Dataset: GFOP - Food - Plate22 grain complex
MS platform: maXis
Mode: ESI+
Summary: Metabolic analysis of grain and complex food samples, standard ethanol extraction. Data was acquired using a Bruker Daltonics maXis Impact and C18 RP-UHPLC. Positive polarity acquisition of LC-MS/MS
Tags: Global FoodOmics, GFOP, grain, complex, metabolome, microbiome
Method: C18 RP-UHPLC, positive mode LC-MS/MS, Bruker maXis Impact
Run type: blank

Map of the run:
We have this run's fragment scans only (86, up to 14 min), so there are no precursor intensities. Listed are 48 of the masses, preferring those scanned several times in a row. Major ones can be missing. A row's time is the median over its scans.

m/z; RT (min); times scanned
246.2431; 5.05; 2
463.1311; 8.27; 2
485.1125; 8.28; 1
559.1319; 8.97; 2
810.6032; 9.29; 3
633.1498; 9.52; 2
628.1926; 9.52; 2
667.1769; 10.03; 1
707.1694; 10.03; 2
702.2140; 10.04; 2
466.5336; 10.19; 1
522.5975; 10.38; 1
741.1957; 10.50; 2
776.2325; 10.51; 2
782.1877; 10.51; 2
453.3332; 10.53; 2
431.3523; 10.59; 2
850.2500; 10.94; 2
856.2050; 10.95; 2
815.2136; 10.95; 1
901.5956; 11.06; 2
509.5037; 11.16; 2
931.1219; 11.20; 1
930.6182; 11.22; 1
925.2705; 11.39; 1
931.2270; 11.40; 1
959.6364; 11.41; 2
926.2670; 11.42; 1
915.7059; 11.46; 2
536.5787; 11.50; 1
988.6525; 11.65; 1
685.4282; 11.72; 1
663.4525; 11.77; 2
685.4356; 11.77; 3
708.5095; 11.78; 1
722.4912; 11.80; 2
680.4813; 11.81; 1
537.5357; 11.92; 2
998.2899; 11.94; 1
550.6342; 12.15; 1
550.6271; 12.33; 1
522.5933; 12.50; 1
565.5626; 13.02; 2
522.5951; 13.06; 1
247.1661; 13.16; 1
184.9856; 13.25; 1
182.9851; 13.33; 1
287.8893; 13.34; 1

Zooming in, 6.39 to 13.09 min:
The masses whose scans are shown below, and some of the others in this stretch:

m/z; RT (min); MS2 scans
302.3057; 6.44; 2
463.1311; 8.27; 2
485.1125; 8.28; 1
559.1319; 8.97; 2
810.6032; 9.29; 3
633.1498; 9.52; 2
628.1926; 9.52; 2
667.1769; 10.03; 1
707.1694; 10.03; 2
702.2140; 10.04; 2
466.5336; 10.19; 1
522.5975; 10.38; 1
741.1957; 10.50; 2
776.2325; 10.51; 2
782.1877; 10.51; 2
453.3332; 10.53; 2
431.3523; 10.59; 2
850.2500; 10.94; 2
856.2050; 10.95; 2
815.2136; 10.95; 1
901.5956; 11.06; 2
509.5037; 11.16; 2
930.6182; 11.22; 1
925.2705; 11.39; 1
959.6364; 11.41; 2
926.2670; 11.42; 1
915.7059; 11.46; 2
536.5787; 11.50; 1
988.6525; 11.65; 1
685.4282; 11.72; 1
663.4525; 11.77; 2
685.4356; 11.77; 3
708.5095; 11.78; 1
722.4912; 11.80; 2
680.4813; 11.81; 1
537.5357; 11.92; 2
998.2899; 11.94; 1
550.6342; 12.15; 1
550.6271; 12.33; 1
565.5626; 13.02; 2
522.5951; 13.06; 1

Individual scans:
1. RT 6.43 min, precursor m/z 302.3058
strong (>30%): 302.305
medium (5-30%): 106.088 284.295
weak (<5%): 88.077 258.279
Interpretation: Ion formula C18H40NO2+; adduct and structure open. (p = 1.00).
Annotated peaks: 302.305 precursor; 284.295 C18H38NO+; 258.279 C16H36NO+

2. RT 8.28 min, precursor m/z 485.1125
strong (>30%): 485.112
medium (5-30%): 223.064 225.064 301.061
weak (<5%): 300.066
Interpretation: Ion formula C23H21F3N2NaO3S+; adduct and structure open. Another ion of the same compound would help confirm this. (p = 0.90).
Annotated peaks: 485.112 precursor; 223.064 C12H9FN2Na+

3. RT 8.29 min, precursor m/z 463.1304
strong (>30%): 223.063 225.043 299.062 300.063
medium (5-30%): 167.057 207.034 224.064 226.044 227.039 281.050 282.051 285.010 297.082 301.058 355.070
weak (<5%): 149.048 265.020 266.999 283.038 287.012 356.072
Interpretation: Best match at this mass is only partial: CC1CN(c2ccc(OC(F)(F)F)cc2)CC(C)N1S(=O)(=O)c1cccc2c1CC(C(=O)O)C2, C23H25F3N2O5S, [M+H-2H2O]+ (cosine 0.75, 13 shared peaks).

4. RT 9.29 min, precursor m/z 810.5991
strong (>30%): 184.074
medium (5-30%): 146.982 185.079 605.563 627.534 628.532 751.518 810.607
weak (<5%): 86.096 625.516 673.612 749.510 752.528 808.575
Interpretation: Ion formula C44H86NNaO8P+; adduct and structure open. (p = 0.95). Class: Glycerophospholipids.
Annotated peaks: 810.607 precursor; 673.612 C42H82NaO4+; 146.982 C2H5NaO4P+; 86.096 C5H12N+

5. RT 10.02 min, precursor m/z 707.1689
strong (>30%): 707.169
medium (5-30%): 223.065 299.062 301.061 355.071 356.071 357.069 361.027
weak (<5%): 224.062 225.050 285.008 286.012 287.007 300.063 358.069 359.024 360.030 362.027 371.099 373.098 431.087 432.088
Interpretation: Reads as siloxane background ion. This scan alone may not settle the call. (p = 0.93)

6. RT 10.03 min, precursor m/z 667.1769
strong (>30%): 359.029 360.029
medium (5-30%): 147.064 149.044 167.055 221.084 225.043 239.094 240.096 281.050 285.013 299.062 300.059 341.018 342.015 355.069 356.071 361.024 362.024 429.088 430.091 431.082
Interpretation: Reads as siloxane background ion. (p = 0.95)

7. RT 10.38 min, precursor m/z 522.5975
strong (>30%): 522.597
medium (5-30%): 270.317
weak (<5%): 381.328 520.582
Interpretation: Ion formula C36H76N+; adduct and structure open. (p = 1.00). Class: Organonitrogen compounds.
Annotated peaks: 522.597 precursor; 270.317 C18H40N+

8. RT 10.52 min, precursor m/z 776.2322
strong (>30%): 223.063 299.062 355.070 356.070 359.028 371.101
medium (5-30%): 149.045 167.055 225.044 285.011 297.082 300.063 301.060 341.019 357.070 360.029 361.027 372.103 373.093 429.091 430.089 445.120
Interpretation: Reads as siloxane background ion. (p = 0.95)

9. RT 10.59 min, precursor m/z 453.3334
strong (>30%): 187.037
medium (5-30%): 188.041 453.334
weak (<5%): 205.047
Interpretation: Tentative composition C28H46NaO3+. (p = 0.58).
Annotated peaks: 453.334 precursor; 187.037 C9H8NaO3+
Candidates for C28H46O3 [M+Na]+, with the chance of each: 0.11 Cc1c(O)cc2c(c1C=O)OC(C)(CCCC(C)CCCC(C)CCCC(C)C)CC2; 0.10 Cc1cc(O)c(C=O)c2c1OC(C)(CCCC(C)CCCC(C)CCCC(C)C)CC2; 0.06 CC(=O)c1c(O)ccc2c1OC(C)(CCCC(C)CCCC(C)CCCC(C)C)CC2; 0.04 CC(=O)c1cc2c(cc1O)OC(C)(CCCC(C)CCCC(C)CCCC(C)C)CC2; 0.69 none of these

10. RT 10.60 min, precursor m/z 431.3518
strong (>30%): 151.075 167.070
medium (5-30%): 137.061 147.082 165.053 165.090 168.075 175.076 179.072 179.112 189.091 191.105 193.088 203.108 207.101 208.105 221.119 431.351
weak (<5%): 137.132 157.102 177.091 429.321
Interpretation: Tentative composition C28H47O3+. The call may need more than this one scan. (p = 0.62).
Annotated peaks: 431.351 precursor; 207.101 C12H15O3+; 189.091 C12H13O2+; 177.091 C11H13O2+; 167.070 C9H11O3+; 165.090 C10H13O2+; 151.075 C9H11O2+; 137.132 C10H17+

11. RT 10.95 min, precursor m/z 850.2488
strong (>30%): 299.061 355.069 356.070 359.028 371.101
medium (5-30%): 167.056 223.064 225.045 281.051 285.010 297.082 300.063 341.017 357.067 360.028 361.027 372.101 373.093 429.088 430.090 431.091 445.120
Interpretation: Reads as siloxane background ion. (p = 0.95)

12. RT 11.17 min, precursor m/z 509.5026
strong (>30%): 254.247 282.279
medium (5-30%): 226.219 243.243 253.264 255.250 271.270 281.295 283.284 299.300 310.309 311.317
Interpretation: Tentatively N-[2-(tetradecanoylamino)ethyl]hexadecanamide, CCCCCCCCCCCCCCCC(=O)NCCNC(=O)CCCCCCCCCCCCC or a related isomer (C32H64N2O2, [M+H]+). (p = 0.50).
Annotated peaks: 310.309 C20H40NO+; 282.279 C18H36NO+; 281.295 C18H37N2+; 254.247 C16H32NO+; 253.264 C16H33N2+; 243.243 C14H31N2O+

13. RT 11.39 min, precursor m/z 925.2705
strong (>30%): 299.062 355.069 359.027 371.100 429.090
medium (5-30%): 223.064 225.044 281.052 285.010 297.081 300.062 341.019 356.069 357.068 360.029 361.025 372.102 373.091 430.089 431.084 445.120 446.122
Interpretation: Reads as siloxane background ion. (p = 0.95)

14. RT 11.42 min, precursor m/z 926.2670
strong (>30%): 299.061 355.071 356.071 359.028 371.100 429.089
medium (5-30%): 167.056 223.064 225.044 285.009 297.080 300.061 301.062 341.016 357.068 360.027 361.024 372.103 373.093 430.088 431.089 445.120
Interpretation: Reads as siloxane background ion. (p = 0.95)

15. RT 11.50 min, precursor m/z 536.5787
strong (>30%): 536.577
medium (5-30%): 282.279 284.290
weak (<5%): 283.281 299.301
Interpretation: Ion formula C36H74NO+; adduct and structure open. This scan alone may not settle the call.

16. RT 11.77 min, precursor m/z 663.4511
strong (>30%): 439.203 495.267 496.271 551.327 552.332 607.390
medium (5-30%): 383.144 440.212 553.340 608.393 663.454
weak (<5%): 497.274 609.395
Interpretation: Neutral formula C42H63O4P ([M+H]+); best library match Tris(2,4-di-tert-butylphenyl)phosphate, SMILES CC(C)(C)c1ccc(OP(=O)(Oc2ccc(C(C)(C)C)cc2C(C)(C)C)Oc2ccc(C(C)(C)C)cc2C(C)(C)C)c(C(C)(C)C)c1.
Annotated peaks: 663.454 precursor; 607.390 C38H56O4P+; 551.327 C34H48O4P+; 495.267 C30H40O4P+; 439.203 C26H32O4P+

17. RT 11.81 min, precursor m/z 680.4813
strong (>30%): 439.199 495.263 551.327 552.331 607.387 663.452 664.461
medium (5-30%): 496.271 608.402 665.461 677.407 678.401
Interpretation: Appears at about the same time as scan 16, and the two masses fit one molecule, C42H63O4P, as [M+H]+ there and [M+NH4]+ here. So this ion is probably C42H67NO4P+.

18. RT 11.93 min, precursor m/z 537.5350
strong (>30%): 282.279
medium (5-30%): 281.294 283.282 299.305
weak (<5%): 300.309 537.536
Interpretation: Tentatively N-[2-(hexadecanoylamino)ethyl]hexadecanamide, CCCCCCCCCCCCCCCC(=O)NCCNC(=O)CCCCCCCCCCCCCCC or a related isomer (C34H68N2O2, [M+H]+). (p = 0.68).
Annotated peaks: 537.536 precursor; 299.305 C18H39N2O+; 282.279 C18H36NO+; 281.294 C18H37N2+

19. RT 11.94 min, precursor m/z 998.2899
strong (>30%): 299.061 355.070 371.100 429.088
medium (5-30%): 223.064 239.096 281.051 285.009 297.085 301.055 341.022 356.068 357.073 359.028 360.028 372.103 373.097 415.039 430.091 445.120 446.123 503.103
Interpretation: Reads as siloxane background ion. (p = 0.95)

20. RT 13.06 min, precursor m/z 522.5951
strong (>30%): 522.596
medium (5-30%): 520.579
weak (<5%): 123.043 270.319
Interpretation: Tentative composition C36H76N+. This scan alone may not settle the call.

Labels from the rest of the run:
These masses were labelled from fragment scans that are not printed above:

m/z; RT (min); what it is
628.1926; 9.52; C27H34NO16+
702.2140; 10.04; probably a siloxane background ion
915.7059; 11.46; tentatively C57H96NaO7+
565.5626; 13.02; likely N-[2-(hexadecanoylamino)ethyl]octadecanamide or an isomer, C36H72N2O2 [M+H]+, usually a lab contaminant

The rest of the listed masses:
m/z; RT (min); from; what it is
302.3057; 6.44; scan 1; C18H40NO2+
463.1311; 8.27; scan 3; unlabelled
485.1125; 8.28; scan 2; probably C23H21F3N2NaO3S+
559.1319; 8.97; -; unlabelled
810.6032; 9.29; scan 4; C44H86NNaO8P+
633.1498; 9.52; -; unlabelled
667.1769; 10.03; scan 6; probably a siloxane background ion
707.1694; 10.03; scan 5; probably a siloxane background ion
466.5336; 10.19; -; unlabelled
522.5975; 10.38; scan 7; C36H76N+
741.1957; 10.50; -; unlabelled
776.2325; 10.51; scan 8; probably a siloxane background ion
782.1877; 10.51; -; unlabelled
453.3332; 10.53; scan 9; tentatively C28H46NaO3+
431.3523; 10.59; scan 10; tentatively C28H47O3+
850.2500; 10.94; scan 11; probably a siloxane background ion
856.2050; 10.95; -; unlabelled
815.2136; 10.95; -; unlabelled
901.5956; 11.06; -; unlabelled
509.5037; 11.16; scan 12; tentatively N-[2-(tetradecanoylamino)ethyl]hexadecanamide or an isomer, C32H64N2O2 [M+H]+, usually a lab contaminant
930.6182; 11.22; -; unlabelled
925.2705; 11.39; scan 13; probably a siloxane background ion
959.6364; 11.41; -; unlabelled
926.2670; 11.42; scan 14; probably a siloxane background ion
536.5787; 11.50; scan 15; probably C36H74NO+
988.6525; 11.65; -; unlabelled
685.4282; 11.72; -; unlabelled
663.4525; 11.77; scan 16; putatively Tris(2,4-di-tert-butylphenyl)phosphate, C42H63O4P [M+H]+, usually a lab contaminant
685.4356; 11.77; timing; probably [M+Na]+ of the molecule that gives 663.4525 (putatively Tris(2,4-di-tert-butylphenyl)phosphate), usually a lab contaminant
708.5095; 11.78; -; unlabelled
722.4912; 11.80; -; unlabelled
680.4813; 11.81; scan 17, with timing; probably [M+NH4]+ of the molecule that gives 663.4525 (putatively Tris(2,4-di-tert-butylphenyl)phosphate), usually a lab contaminant
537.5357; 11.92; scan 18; tentatively N-[2-(hexadecanoylamino)ethyl]hexadecanamide or an isomer, C34H68N2O2 [M+H]+, usually a lab contaminant
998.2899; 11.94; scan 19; probably a siloxane background ion
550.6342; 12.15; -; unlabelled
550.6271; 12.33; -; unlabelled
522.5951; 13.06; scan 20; tentatively C36H76N+

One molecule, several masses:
- At 11.77 min, 3 masses probably come from one molecule, putatively Tris(2,4-di-tert-butylphenyl)phosphate (C42H63O4P), usually a lab contaminant: 663.4525 [M+H]+, 685.4356 [M+Na]+ and 680.4813 [M+NH4]+.